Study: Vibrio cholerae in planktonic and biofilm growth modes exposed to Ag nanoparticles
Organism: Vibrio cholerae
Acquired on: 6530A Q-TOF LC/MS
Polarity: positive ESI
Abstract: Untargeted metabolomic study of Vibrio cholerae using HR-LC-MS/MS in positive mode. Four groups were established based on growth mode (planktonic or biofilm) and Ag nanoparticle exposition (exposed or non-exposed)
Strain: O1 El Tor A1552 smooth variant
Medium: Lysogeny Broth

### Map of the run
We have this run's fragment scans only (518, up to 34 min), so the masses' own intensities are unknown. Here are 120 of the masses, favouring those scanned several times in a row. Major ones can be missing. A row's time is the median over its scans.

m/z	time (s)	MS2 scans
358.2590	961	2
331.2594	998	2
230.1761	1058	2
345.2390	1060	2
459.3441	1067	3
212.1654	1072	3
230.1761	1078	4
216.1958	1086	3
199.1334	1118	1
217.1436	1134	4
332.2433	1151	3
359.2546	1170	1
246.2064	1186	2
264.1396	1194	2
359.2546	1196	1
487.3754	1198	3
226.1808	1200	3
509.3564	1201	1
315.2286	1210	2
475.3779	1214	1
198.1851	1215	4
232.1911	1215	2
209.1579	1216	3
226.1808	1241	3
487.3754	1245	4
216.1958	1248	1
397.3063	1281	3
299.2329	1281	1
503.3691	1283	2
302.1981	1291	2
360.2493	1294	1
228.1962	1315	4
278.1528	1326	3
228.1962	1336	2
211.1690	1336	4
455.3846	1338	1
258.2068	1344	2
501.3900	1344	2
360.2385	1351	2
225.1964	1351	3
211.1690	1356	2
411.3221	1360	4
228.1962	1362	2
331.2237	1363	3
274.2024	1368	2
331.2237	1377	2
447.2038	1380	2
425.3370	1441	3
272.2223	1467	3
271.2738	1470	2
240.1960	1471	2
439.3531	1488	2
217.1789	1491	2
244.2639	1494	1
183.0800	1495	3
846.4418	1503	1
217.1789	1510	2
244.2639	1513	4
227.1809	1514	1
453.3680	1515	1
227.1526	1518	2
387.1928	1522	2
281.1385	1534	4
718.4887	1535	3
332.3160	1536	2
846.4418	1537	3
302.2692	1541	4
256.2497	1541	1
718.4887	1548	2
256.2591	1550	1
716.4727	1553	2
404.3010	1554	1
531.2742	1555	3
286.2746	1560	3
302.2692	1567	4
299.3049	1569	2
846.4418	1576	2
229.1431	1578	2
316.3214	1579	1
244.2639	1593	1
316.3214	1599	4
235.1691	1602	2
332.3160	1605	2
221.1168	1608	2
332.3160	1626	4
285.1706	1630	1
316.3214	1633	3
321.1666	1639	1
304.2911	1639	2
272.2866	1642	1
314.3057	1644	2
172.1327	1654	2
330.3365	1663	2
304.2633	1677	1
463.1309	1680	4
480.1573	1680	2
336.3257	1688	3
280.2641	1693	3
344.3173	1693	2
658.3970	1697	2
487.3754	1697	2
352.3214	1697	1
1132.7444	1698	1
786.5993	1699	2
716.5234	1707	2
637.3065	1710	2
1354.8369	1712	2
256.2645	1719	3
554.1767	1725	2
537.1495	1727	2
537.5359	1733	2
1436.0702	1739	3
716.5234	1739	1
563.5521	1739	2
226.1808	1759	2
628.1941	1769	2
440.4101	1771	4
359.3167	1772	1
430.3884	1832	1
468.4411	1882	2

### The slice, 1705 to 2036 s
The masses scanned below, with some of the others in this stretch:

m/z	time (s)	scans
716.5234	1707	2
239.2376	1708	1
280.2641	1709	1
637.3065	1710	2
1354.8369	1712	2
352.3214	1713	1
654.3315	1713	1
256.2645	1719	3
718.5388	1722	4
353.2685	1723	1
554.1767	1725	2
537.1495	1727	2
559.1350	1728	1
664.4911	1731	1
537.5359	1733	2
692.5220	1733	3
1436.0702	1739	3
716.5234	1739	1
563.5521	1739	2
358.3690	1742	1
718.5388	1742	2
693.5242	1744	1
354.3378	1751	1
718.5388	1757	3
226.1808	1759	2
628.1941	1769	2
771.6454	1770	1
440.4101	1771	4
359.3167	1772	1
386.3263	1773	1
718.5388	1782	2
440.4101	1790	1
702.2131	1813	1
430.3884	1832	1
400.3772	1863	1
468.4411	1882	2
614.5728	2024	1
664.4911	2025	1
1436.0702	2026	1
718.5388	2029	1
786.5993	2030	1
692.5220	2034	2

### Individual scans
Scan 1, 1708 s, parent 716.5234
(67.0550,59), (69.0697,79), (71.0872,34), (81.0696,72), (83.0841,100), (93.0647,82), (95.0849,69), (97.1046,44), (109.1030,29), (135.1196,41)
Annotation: The ion is C39H75NO8P+.

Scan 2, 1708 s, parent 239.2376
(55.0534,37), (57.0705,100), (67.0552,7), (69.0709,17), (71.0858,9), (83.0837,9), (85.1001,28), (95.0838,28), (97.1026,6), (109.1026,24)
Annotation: The ion is C16H31O+. Class: Fatty Acyls. This scan alone may not settle the call.
Ranked candidates for C16H32O2 [M+H-H2O]+: 12% Palmitic acid, CCCCCCCCCCCCCCCC(=O)O; 6% CCCCCCCCCCCC(=O)CCC(C)O (in silico); 6% 1-hydroxyhexadecan-4-one, CCCCCCCCCCCCC(=O)CCCO; 5% 1-hydroxyhexadecan-5-one, CCCCCCCCCCCC(=O)CCCCO; 3% CCCCCCCCCCCCC(=O)CC(C)O (in silico); 68% none of these
Fragment ions: 85.1001: C6H13+; 71.0858: C5H11+; 57.0705: C4H9+; 55.0534: C4H7+

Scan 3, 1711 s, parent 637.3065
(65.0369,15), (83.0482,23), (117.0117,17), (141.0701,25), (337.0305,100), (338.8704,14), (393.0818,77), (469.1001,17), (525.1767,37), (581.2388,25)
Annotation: Ion formula probably C33H51O8P2+. This scan alone may not settle the call.
Ranked candidates for C33H50O8P2 [M+H]+: 22% CC(C)(C)c1ccc(OP2(=O)OCC3(CO2)COP(=O)(Oc2ccc(C(C)(C)C)cc2C(C)(C)C)OC3)c(C(C)(C)C)c1; 78% none of these
Fragment ions: 581.2388: C29H43O8P2+ (C4H8 lost); 525.1767: C25H35O8P2+; 141.0701: C11H9+; 83.0482: C5H7O+

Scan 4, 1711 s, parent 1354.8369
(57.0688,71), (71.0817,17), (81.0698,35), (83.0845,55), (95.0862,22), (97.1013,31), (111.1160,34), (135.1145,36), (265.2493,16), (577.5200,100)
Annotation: Small ions: 111.1160 C8H15+, 97.1013 C7H13+, 81.0698 C6H9+.

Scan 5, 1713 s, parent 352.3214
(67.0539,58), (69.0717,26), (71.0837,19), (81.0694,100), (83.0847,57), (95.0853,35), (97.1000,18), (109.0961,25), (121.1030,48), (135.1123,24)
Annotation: The ion is C22H42NO2+.
Fragment ions: 97.1000: C7H13+; 95.0853: C7H11+; 83.0847: C6H11+; 81.0694: C6H9+; 67.0539: C5H7+

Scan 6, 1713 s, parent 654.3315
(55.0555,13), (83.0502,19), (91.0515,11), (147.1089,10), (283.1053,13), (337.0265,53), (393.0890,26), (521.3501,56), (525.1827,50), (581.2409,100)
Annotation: Ion formula probably C33H54NO8P2+. This ion alone may not settle the call.

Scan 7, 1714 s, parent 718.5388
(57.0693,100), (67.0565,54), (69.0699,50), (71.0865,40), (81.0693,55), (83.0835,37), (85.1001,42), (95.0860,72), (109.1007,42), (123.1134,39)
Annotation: [M+H]+ of PE 34:1, C39H76NO8P (rule-based lipid annotation).
Fragment ions: 109.1007: C8H13+; 95.0860: C7H11+; 85.1001: C6H13+; 81.0693: C6H9+; 69.0699: C5H9+; 57.0693: C4H9+

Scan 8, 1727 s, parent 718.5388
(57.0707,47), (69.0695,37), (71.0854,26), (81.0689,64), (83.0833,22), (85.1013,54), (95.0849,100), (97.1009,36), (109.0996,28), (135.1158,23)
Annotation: The ion is C39H77NO8P+. Class: Glycerophospholipids.
Fragment ions: 135.1158: C10H15+; 97.1009: C7H13+; 95.0849: C7H11+; 85.1013: C6H13+; 81.0689: C6H9+; 71.0854: C5H11+; 69.0695: C5H9+

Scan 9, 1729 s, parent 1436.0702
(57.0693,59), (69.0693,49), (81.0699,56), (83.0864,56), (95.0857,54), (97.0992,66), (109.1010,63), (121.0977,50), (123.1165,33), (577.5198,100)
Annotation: The ion is C78H153N2O16P2+. This ion alone may not settle the call.

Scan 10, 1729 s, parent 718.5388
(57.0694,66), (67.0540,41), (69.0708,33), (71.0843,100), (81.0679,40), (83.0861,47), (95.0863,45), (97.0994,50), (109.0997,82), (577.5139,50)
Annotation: Fragments are those of a phosphatidylethanolamine. Mass fits PE 34:1, C39H76NO8P, as [M+H]+.
Fragment ions: 83.0861: C6H11+; 71.0843: C5H11+; 67.0540: C5H7+; 57.0694: C4H9+

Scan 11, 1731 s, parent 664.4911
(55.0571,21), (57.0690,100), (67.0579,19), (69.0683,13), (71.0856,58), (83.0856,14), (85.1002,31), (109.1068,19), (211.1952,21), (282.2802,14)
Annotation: The ion is C35H71NO8P+. Class: Glycerophospholipids.
Fragment ions: 85.1002: C6H13+; 83.0856: C6H11+; 71.0856: C5H11+; 57.0690: C4H9+

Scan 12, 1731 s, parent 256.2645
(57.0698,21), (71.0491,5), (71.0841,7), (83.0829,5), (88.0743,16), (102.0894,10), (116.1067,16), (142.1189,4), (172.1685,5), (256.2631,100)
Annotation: Tentatively Palmitamide, CCCCCCCCCCCCCCCC(N)=O or a related isomer (C16H33NO, [M+H]+). Class: Fatty Acyls. This scan alone may not settle the call.
Fragment ions: 256.2631: C16H34NO+ (precursor); 172.1685: C10H22NO+ (C6H12 lost); 116.1067: C6H14NO+; 71.0491: C4H7O+; 57.0698: C4H9+

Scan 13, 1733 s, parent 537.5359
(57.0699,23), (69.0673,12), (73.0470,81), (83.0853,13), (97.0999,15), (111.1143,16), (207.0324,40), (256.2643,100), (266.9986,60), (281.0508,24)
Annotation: Ion formula probably C34H69N2O2+. This scan alone may not settle the call.

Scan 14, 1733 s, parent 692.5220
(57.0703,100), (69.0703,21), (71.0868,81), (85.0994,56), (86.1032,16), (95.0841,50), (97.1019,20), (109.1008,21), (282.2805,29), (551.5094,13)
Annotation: Small ions: 109.1008 C8H13+, 69.0703 C5H9+, 57.0703 C4H9+.

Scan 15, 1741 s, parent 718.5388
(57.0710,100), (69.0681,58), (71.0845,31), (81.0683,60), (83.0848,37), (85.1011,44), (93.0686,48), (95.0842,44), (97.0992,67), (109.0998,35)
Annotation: The ion is C39H77NO8P+. This scan alone may not settle the call.

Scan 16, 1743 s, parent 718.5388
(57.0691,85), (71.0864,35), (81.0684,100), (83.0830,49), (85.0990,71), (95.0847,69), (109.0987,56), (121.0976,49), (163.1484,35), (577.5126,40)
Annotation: PE 34:1, C39H76NO8P, [M+H]+; phosphatidylethanolamine by its class-specific fragments.
Fragment ions: 163.1484: C12H19+; 95.0847: C7H11+; 57.0691: C4H9+

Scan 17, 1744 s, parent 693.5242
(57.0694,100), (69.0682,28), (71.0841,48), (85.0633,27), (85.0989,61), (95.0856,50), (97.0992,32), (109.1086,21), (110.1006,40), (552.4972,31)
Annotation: Ion formula probably C37H75NO8P+. What was isolated is the M+1 isotope of that ion.

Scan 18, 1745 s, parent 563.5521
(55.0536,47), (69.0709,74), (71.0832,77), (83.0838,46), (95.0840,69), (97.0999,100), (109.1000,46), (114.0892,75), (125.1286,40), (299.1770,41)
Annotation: Ion formula probably C36H71N2O2+.

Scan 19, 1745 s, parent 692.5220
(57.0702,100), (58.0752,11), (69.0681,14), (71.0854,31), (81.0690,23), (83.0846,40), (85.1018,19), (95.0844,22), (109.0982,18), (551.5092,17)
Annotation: The ion is C37H75NO8P+. Class: Glycerophospholipids.
Fragment ions: 95.0844: C7H11+; 85.1018: C6H13+; 83.0846: C6H11+; 81.0690: C6H9+; 71.0854: C5H11+; 57.0702: C4H9+

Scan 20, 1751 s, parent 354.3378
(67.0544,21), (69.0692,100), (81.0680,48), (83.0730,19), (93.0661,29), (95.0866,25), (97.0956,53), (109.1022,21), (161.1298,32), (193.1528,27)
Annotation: Ion formula probably C22H44NO2+. Some main peaks are unassigned, so the spectrum may be mixed.

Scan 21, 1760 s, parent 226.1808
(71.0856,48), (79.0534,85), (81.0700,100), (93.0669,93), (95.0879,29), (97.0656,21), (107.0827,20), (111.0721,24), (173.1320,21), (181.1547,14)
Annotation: The ion is C13H24NO2+.

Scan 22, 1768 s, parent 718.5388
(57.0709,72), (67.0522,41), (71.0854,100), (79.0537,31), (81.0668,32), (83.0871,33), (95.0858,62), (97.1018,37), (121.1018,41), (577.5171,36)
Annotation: PE 34:1, C39H76NO8P, [M+H]+; phosphatidylethanolamine by its class-specific fragments.
Fragment ions: 577.5171: C37H69O4+; 95.0858: C7H11+; 79.0537: C6H7+; 71.0854: C5H11+

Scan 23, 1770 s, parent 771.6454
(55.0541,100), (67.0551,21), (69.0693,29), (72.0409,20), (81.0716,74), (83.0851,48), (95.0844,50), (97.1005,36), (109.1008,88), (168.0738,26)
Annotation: Ion C44H87N2O8+, likely [M+NH4]+ of C44H83NO8; structure open. This scan alone may not settle the call.
Fragment ions: 109.1008: C8H13+; 97.1005: C7H13+; 95.0844: C7H11+; 83.0851: C6H11+; 69.0693: C5H9+; 55.0541: C4H7+

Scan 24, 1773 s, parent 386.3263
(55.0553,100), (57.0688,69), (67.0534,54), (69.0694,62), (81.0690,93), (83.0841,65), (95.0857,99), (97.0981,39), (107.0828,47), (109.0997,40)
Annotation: Ion formula probably C22H44NO4+. This scan alone may not settle the call.

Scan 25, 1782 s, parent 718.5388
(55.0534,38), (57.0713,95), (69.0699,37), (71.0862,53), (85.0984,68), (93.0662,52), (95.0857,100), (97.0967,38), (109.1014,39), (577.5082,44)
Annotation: Small ions: 109.1014 C8H13+, 95.0857 C7H11+, 69.0699 C5H9+, 55.0534 C4H7+.

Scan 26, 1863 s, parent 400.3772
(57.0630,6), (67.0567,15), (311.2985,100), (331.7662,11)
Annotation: Ion formula probably C24H50NO3+. This scan alone may not settle the call. Some main peaks are unassigned, so the spectrum may be mixed.

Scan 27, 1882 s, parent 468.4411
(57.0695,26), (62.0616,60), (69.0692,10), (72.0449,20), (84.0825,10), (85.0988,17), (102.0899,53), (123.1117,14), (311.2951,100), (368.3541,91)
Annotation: Ion formula probably C29H58NO3+. This scan alone may not settle the call.

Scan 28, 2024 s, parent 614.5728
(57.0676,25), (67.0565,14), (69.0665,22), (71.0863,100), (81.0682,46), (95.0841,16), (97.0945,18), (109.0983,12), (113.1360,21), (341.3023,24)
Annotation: Ion formula probably C37H76NO5+. This spectrum alone may not be enough to confirm it. Some main peaks are unassigned, so the spectrum may be mixed.

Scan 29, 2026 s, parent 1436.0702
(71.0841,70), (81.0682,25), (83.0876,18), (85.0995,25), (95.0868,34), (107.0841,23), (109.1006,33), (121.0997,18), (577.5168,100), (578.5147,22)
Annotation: The ion is C78H153N2O16P2+. This ion alone may not settle the call. Some main peaks are unassigned, so the spectrum may be mixed.

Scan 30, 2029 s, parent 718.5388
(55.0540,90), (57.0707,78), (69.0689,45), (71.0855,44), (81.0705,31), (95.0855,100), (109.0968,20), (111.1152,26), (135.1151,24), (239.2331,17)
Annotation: The ion is C39H77NO8P+. Class: Glycerophospholipids. This scan alone may not settle the call.
Fragment ions: 95.0855: C7H11+; 81.0705: C6H9+; 71.0855: C5H11+; 69.0689: C5H9+; 55.0540: C4H7+

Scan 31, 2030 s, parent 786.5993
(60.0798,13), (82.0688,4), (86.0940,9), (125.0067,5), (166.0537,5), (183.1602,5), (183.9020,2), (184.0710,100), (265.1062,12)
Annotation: The ion is C44H85NO8P+.

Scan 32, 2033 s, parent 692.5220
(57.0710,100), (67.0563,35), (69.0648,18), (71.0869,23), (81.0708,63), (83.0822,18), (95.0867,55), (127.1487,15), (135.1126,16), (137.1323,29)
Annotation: Small ions: 137.1323 C10H17+, 135.1126 C5H15N2O2+.

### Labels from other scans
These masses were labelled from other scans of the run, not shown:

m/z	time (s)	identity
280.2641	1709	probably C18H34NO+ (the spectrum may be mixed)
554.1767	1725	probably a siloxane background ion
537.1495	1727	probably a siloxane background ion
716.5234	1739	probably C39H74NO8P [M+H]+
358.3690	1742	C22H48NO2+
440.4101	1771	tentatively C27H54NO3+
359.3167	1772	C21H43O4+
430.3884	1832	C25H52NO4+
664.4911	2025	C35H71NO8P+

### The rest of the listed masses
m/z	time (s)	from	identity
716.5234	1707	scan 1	probably C39H75NO8P+
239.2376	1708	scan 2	probably C16H31O+
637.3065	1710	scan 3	tentatively C33H51O8P2+
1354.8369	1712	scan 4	unknown
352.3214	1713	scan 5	C22H42NO2+
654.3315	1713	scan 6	tentatively C33H54NO8P2+
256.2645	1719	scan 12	tentatively Palmitamide or an isomer, C16H33NO [M+H]+, usually a lab contaminant
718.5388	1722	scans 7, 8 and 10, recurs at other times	PE 34:1, C39H76NO8P [M+H]+ (perhaps background, or a peak's tail)
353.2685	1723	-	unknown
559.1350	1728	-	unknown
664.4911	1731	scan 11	C35H71NO8P+
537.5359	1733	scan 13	tentatively C34H69N2O2+
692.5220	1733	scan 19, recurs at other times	C37H75NO8P+ (perhaps background, or a peak's tail)
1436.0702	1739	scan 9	probably C78H153N2O16P2+
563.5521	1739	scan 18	tentatively C36H71N2O2+
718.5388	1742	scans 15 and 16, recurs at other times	PE 34:1, C39H76NO8P [M+H]+ (perhaps background, or a peak's tail)
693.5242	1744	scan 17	perhaps an isotope peak of C37H75NO8P+
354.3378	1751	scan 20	tentatively C22H44NO2+ (the spectrum may be mixed)
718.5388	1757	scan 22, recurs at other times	PE 34:1, C39H76NO8P [M+H]+ (perhaps background, or a peak's tail)
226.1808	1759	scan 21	probably C13H24NO2+
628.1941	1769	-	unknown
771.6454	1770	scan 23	probably C44H83NO8 [M+NH4]+
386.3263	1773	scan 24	tentatively C22H44NO4+
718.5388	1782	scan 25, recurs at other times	unknown (perhaps background, or a peak's tail)
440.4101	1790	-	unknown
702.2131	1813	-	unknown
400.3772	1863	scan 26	tentatively C24H50NO3+ (the spectrum may be mixed)
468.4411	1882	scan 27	tentatively C29H58NO3+
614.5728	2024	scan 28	tentatively C37H76NO5+ (the spectrum may be mixed)
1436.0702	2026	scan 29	probably C78H153N2O16P2+ (the spectrum may be mixed)
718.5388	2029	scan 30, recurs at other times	probably C39H77NO8P+ (perhaps background, or a peak's tail)
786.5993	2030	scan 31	probably C44H85NO8P+
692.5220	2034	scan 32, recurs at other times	unknown (perhaps background, or a peak's tail)